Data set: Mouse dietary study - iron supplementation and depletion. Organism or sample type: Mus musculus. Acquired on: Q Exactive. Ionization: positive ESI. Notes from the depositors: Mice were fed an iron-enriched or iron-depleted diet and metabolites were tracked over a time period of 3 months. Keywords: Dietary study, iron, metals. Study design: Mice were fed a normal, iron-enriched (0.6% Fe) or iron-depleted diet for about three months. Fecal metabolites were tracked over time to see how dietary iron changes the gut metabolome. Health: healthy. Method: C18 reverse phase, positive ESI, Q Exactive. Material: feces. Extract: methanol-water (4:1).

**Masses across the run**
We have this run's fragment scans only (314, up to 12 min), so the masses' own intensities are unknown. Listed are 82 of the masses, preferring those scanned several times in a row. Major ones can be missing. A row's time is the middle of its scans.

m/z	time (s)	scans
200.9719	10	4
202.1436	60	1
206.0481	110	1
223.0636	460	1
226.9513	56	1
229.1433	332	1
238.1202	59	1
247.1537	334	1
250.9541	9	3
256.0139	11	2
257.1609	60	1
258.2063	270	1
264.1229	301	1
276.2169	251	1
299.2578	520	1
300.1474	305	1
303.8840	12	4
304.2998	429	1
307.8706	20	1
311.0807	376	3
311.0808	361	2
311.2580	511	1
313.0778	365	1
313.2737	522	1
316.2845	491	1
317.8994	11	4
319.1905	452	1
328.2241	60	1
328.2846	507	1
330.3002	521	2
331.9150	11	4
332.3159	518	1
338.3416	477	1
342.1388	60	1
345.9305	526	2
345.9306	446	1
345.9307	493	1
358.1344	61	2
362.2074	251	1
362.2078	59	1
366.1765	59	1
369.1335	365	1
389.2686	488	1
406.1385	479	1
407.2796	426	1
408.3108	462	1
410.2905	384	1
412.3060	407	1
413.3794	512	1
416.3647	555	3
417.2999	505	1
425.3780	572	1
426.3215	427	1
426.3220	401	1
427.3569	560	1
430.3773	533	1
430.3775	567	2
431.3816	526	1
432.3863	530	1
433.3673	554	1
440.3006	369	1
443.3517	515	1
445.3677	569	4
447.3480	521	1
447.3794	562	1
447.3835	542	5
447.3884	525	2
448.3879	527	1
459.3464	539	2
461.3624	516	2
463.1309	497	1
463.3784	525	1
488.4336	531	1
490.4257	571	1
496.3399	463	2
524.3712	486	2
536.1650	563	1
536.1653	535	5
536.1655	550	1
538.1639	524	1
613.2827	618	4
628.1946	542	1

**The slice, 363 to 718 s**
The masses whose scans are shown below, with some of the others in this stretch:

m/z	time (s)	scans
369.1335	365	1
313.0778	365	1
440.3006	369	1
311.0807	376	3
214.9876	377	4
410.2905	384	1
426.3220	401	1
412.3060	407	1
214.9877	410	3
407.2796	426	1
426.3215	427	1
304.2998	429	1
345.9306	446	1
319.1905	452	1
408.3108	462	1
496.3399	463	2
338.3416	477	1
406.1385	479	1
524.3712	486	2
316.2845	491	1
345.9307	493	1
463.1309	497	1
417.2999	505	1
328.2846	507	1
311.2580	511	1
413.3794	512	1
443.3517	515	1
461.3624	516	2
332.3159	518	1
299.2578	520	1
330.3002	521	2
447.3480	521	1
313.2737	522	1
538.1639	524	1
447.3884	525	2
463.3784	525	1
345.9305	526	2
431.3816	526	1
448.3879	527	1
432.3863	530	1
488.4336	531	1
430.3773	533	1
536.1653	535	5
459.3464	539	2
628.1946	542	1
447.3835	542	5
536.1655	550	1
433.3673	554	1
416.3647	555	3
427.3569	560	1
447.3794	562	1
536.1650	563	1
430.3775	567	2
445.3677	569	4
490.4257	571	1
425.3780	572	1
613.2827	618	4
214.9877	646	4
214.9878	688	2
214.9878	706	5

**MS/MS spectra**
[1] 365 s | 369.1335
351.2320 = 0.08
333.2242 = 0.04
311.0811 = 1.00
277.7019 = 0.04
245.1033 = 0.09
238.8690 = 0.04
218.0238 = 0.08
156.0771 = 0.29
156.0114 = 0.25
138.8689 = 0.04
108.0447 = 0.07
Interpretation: No confident match or formula.

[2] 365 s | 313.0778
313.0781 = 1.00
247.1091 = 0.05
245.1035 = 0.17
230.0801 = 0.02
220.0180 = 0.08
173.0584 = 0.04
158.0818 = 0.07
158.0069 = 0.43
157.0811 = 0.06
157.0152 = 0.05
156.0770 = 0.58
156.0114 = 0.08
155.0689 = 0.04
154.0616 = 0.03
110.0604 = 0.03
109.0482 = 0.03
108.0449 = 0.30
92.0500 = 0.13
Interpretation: Ranked ion formulas (unconfirmed): C11H13N4O7+, score 0.16.

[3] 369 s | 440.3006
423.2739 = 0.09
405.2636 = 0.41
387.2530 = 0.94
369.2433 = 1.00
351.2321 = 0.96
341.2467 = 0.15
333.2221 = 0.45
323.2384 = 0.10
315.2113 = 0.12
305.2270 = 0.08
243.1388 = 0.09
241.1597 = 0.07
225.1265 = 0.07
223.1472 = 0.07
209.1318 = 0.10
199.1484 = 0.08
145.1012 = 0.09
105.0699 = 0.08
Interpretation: Mass differences fit H2O + NH3 to 405.2636. C24H42NO6+; most likely C24H38O6 as [M+NH4]+. No structure assigned.
Candidates for C24H38O6 [M+NH4]+, with the chance of each:
CC(CCC(=O)O)C1CCC2C3C(=O)C(O)C4CC(O)CCC4(C)C3CC(O)C12C, p=0.15
CC(CCC(=O)O)C1CCC2C3C(O)CC4CC(O)CCC4(C)C3C(=O)C(O)C12C, p=0.11
CC(CCC(=O)O)C1CCC2C3C(O)CC4CC(=O)C(O)CC4(C)C3CC(O)C12C, p=0.05
other, p=0.69

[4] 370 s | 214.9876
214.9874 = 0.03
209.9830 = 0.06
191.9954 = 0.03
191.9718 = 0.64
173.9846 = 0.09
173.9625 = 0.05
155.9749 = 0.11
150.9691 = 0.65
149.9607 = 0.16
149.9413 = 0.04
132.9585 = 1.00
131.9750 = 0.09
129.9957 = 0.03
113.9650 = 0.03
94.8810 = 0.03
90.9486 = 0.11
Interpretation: Reads as inorganic or metal-containing ion.

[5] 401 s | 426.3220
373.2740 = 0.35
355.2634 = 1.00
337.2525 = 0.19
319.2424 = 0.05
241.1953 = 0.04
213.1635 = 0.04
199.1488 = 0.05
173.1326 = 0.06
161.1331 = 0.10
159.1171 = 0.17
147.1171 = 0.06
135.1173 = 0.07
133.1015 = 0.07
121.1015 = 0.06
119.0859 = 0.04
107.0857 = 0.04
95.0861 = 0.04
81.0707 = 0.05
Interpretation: [M+NH4]+ of C24H40O5, probably Muricholic acid, CC(CCC(=O)O)C1CCC2C3C(O)C(O)C4CC(O)CCC4(C)C3CCC12C. Likely class: Steroids and steroid derivatives.
Candidates for C24H40O5 [M+NH4]+, with the chance of each:
Muricholic acid, CC(CCC(=O)O)C1CCC2C3C(O)C(O)C4CC(O)CCC4(C)C3CCC12C, p=0.72
CC(CCC(=O)O)C1CCC2C3C(O)CC4CC(O)CCC4(C)C3C(O)CC12C, p=0.05
other, p=0.23

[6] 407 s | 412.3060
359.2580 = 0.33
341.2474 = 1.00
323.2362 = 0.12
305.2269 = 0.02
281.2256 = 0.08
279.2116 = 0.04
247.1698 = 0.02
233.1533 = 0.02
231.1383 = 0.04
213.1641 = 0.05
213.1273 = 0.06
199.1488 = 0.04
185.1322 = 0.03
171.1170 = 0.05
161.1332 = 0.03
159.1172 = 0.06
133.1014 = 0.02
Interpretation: [M+NH4]+ of C23H38O5; best candidate, uncertain: Norcholic acid, CC(CC(=O)O)C1CCC2C3C(O)CC4CC(O)CCC4(C)C3CC(O)C12C.
Candidates for C23H38O5 [M+NH4]+, with the chance of each:
Norcholic acid, CC(CC(=O)O)C1CCC2C3C(O)CC4CC(O)CCC4(C)C3CC(O)C12C, p=0.53
CC(CCC(=O)O)C1CCC2C1C(O)CC1C2C(O)CC2CC(O)CCC21C, p=0.08
CC(CCC(=O)O)C1CCC2C3C(O)CC4CC(O)CCC4C3CC(O)C12C, p=0.05
Noravicholic acid, CC(CC(=O)O)C1C(O)CC2C3C(O)CC4CC(O)CCC4(C)C3CCC21C, p=0.04
CC(CCC(=O)O)C1C(O)CC2C1CCC1C2C(O)CC2CC(O)CCC21C, p=0.04
other, p=0.26

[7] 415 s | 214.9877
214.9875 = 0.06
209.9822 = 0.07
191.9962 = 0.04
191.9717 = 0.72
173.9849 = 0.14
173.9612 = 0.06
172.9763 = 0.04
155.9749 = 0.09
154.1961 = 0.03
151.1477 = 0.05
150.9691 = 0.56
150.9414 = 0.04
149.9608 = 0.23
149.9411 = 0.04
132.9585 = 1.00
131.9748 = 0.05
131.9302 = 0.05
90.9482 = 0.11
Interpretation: Reads as inorganic or metal-containing ion.

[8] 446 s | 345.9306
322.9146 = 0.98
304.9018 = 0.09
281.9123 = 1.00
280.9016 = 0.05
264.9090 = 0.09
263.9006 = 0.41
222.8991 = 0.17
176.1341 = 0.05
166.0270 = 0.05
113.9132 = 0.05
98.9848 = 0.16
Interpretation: Reads as inorganic or metal-containing ion.

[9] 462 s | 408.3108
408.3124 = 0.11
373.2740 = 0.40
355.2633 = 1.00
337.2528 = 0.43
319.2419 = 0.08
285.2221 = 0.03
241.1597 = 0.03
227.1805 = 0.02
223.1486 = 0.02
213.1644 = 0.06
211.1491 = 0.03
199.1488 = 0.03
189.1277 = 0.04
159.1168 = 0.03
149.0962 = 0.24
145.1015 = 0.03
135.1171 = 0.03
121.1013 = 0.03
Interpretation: Mass differences fit H2O + NH3 to 373.2740. C24H42NO4+; most likely C24H38O4 as [M+NH4]+. No structure assigned. Likely class: Steroids and steroid derivatives.
Candidates for C24H38O4 [M+NH4]+, with the chance of each:
12alpha-hydroxy-3-oxo-5beta-cholan-24-oate, CC(CCC(=O)O)C1CCC2C3CCC4CC(=O)CCC4(C)C3CC(O)C12C, p=0.21
7alpha-hydroxy-3-oxo-5beta-cholan-24-oate, CC(CCC(=O)O)C1CCC2C3C(O)CC4CC(=O)CCC4(C)C3CCC12C, p=0.20
6beta-Hydroxy-3-oxo-5beta-cholan-24-oic Acid, CC(CCC(=O)O)C1CCC2C3CC(O)C4CC(=O)CCC4(C)C3CCC12C, p=0.05
other, p=0.54

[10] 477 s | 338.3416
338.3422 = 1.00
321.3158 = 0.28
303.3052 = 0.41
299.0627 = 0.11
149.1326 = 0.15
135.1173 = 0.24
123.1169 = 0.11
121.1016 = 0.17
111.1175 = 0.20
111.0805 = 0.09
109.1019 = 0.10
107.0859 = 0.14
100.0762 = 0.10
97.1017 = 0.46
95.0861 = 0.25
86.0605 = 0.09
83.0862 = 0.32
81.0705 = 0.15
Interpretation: Mass differences fit NH3 to 321.3158, H2O + NH3 to 303.3052. C22H44NO+; most likely C22H43NO as [M+H]+. No structure assigned. Likely class: Fatty Acyls.

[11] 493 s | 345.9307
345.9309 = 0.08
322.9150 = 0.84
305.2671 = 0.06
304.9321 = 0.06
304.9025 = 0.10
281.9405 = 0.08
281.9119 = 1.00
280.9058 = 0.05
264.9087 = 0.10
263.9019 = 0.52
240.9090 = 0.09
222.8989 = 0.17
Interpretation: Reads as inorganic or metal-containing ion.

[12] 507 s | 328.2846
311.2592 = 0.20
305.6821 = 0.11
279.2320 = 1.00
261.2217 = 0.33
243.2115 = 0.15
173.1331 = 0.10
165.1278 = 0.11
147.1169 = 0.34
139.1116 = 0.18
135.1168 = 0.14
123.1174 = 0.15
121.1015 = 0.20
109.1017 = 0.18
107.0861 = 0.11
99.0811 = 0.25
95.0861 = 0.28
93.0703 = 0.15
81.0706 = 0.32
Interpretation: Mass differences fit NH3 to 311.2592. C19H38NO3+; most likely C19H34O3 as [M+NH4]+. No structure assigned.

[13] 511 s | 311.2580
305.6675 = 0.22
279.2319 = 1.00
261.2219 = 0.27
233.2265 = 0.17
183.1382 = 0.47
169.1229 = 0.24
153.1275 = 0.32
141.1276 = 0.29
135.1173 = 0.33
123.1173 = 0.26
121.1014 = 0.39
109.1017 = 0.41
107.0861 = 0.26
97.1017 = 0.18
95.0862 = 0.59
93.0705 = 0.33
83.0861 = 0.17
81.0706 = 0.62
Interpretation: Elutes with scan 12, and the two masses fit one molecule, C19H34O3, as [M+NH4]+ there and [M+H]+ here. Mass differences fit CH4O to 279.2319. Likely the lipid FA 18:2;O methyl ester (C19H34O3, [M+H]+).

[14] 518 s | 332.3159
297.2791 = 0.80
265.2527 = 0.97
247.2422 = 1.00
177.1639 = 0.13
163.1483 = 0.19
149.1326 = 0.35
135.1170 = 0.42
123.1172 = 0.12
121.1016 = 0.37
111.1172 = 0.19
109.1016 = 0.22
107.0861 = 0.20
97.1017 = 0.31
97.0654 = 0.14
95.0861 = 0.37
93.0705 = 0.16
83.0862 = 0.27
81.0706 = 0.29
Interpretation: Mass differences fit H2O + NH3 to 297.2791. C19H42NO3+; most likely C19H38O3 as [M+NH4]+. No structure assigned. Likely class: Fatty Acyls.
Candidates for C19H38O3 [M+NH4]+, with the chance of each:
Methyl 12-hydroxyoctadecanoate, CCCCCCC(O)CCCCCCCCCCC(=O)OC, p=0.14
methyl 10-hydroxyoctadecanoate, CCCCCCCCC(O)CCCCCCCCC(=O)OC, p=0.10
methyl (9R)-9-hydroxyoctadecanoate, CCCCCCCCCC(O)CCCCCCCC(=O)OC, p=0.08
methyl 11-hydroxyoctadecanoate, CCCCCCCC(O)CCCCCCCCCC(=O)OC, p=0.07
methyl 13-hydroxyoctadecanoate, CCCCCC(O)CCCCCCCCCCCC(=O)OC, p=0.03
other, p=0.58

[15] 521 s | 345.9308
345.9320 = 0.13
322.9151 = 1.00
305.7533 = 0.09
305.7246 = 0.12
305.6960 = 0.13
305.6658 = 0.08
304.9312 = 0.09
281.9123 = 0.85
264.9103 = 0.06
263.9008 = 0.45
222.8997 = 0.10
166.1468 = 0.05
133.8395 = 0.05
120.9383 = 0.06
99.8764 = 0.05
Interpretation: Reads as inorganic or metal-containing ion.

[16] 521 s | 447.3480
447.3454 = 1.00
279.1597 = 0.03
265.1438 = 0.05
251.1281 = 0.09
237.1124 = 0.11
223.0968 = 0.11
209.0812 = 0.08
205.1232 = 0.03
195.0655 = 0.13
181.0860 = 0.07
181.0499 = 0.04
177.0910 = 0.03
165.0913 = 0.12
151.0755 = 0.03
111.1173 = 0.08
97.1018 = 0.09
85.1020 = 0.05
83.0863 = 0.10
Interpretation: Best ion formula, uncertain: C28H47O4+. A better scan would help confirm this.

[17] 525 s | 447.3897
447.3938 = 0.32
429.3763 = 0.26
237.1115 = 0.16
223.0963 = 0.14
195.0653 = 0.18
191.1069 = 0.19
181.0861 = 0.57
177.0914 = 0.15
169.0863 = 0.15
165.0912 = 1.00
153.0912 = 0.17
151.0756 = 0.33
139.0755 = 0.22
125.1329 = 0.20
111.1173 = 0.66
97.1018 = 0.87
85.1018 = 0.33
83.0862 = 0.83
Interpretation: Ranked ion formulas (unconfirmed): C23H51N4O4+, score 0.52. Top candidate: [M+H]+ of C23H50N4O4.

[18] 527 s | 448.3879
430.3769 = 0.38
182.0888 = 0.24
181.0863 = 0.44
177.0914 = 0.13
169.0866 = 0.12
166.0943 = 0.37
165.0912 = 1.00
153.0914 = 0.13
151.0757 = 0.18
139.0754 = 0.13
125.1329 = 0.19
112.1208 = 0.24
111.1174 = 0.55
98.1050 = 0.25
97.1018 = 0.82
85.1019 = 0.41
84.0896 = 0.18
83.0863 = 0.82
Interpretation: Mass differences fit H2O to 430.3769. Best ion formula, uncertain: C29H51O3+. The selected precursor is its M+1 isotope peak.

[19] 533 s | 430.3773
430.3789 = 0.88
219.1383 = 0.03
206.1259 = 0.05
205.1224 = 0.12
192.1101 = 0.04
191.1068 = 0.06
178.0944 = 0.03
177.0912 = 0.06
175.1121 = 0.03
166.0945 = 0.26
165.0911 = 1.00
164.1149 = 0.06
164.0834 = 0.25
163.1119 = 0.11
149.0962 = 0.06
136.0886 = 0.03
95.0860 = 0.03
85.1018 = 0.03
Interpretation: C29H49O2+; most likely C29H48O2 as [M+H]+. No structure assigned. Likely class: Steroids and steroid derivatives. The selected precursor is its M+1 isotope peak.

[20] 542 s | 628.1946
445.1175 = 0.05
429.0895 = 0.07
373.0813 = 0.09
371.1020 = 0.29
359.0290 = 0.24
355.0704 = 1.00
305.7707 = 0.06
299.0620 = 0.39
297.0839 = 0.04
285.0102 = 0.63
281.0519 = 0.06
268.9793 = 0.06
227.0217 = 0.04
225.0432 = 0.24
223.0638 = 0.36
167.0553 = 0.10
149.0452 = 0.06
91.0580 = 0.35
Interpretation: Reads as siloxane background ion.

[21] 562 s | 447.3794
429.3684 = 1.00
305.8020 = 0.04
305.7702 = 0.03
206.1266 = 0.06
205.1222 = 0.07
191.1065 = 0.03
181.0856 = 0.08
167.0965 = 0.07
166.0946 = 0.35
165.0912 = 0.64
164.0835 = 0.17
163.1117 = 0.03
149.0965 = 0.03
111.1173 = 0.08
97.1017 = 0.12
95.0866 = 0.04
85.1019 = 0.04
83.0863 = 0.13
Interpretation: Mass differences fit H2O to 429.3684. Ranked ion formulas (unconfirmed): C24H51N2O5+, score 0.58. Top candidate: [M+H]+ of C24H50N2O5.

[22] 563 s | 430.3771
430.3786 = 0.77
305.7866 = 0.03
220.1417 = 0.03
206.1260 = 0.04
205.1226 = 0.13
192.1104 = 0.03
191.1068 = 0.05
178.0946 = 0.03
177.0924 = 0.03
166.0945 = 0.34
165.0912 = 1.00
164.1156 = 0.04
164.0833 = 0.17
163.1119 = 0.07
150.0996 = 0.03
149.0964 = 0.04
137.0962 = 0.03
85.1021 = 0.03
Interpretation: Best ion formula, uncertain: C29H49O2+. The selected precursor is its M+1 isotope peak.

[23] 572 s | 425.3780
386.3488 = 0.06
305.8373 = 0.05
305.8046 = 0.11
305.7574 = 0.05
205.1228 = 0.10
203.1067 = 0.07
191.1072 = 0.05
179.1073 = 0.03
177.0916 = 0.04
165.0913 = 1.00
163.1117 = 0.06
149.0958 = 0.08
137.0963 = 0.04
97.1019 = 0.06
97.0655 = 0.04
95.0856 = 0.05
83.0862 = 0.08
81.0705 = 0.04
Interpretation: Best ion formula, uncertain: C30H49O+. Much of the strong signal is not assigned to this ion.

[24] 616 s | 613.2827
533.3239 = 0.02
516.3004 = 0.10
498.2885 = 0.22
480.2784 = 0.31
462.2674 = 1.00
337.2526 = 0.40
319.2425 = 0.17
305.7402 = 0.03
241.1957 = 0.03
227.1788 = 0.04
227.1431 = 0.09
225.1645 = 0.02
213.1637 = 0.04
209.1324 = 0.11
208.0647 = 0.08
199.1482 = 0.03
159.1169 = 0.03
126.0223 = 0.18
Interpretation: Tentatively 3-Sulfocholyltaurine, CC(CCC(=O)NCCS(=O)(=O)O)C1CCC2C3C(O)CC4CC(OS(=O)(=O)O)CCC4(C)C3CC(O)C12C or a related isomer (C26H45NO10S2, [M+NH4]+). Likely class: Steroids and steroid derivatives.
Candidates for C26H45NO10S2 [M+NH4]+, with the chance of each:
3-Sulfocholyltaurine, CC(CCC(=O)NCCS(=O)(=O)O)C1CCC2C3C(O)CC4CC(OS(=O)(=O)O)CCC4(C)C3CC(O)C12C, p=0.28
CC(CCC(=O)NCCS(=O)(=O)O)C1CCC2C3C(OS(=O)(=O)O)CC4CC(O)CCC4(C)C3CC(O)C12C, p=0.14
CC(CCC(=O)NCCS(=O)(=O)O)C1CCC2C3C(O)CC4CC(O)CCC4(C)C3CC(OS(=O)(=O)O)C12C (in silico), p=0.03
other, p=0.55

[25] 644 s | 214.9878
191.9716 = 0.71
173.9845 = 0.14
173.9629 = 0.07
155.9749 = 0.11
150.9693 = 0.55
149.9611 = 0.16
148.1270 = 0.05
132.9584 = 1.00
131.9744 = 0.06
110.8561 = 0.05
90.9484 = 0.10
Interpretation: Reads as inorganic or metal-containing ion.

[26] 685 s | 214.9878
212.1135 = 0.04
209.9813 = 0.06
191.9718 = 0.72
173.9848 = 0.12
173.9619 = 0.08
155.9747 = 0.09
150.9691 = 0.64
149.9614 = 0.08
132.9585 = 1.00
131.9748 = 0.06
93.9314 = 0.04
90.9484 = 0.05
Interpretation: Reads as inorganic or metal-containing ion.

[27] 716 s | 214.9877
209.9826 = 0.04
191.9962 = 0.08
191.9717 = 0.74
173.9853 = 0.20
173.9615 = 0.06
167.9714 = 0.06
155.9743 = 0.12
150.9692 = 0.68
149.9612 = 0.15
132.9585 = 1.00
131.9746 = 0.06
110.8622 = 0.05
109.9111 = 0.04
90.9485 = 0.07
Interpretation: Reads as inorganic or metal-containing ion.

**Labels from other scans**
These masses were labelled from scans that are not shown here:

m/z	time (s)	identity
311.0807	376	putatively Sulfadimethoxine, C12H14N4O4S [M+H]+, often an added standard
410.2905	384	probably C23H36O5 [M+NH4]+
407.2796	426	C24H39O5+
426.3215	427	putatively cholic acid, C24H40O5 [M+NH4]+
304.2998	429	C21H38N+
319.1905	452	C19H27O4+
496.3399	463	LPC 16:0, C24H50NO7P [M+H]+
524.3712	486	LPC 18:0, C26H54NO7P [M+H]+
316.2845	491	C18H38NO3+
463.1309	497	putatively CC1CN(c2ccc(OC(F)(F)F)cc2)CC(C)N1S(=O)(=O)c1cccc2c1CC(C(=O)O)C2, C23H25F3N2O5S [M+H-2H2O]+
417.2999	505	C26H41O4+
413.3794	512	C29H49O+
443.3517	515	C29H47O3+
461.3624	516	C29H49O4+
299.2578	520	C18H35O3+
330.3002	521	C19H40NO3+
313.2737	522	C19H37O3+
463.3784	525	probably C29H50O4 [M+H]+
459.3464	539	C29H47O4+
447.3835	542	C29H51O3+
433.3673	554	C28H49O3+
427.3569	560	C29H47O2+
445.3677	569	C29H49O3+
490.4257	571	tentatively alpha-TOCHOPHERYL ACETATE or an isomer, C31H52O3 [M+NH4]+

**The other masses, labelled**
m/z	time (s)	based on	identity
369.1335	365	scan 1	not assigned
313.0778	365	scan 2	not assigned
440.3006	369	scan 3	probably C24H38O6 [M+NH4]+
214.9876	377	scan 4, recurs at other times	probably an inorganic or metal-containing ion (perhaps background, or a peak's tail)
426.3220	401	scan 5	likely Muricholic acid, C24H40O5 [M+NH4]+
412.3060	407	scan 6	tentatively Norcholic acid, C23H38O5 [M+NH4]+
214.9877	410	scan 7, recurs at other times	probably an inorganic or metal-containing ion (perhaps background, or a peak's tail)
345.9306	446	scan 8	probably an inorganic or metal-containing ion
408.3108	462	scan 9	probably C24H38O4 [M+NH4]+
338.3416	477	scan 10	probably C22H43NO [M+H]+
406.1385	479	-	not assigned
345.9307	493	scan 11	probably an inorganic or metal-containing ion
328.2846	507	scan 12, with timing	probably [M+NH4]+ of the molecule that gives 311.2580 (likely FA 18:2;O methyl ester)
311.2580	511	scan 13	likely FA 18:2;O methyl ester, C19H34O3 [M+H]+
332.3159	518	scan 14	probably C19H38O3 [M+NH4]+
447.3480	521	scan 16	tentatively C28H47O4+
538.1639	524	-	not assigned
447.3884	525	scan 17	not assigned
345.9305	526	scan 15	probably an inorganic or metal-containing ion
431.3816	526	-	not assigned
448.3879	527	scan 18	perhaps an isotope peak of C29H51O3+
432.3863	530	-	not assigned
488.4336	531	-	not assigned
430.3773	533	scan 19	perhaps an isotope peak of C29H49O2+
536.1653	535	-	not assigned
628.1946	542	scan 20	probably a siloxane background ion
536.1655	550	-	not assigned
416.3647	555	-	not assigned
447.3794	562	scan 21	not assigned
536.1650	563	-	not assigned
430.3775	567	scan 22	perhaps an isotope peak of C29H49O2+
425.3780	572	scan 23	tentatively C30H49O+ (the spectrum may be mixed)
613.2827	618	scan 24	tentatively 3-Sulfocholyltaurine or an isomer, C26H45NO10S2 [M+NH4]+
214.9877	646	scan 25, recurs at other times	probably an inorganic or metal-containing ion (perhaps background, or a peak's tail)
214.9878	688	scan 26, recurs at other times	probably an inorganic or metal-containing ion (perhaps background, or a peak's tail)
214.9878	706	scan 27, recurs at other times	probably an inorganic or metal-containing ion (perhaps background, or a peak's tail)

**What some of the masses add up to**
- At 511 s, 2 masses probably come from one molecule, likely FA 18:2;O methyl ester (C19H34O3): 311.2580 [M+H]+ and 328.2846 [M+NH4]+.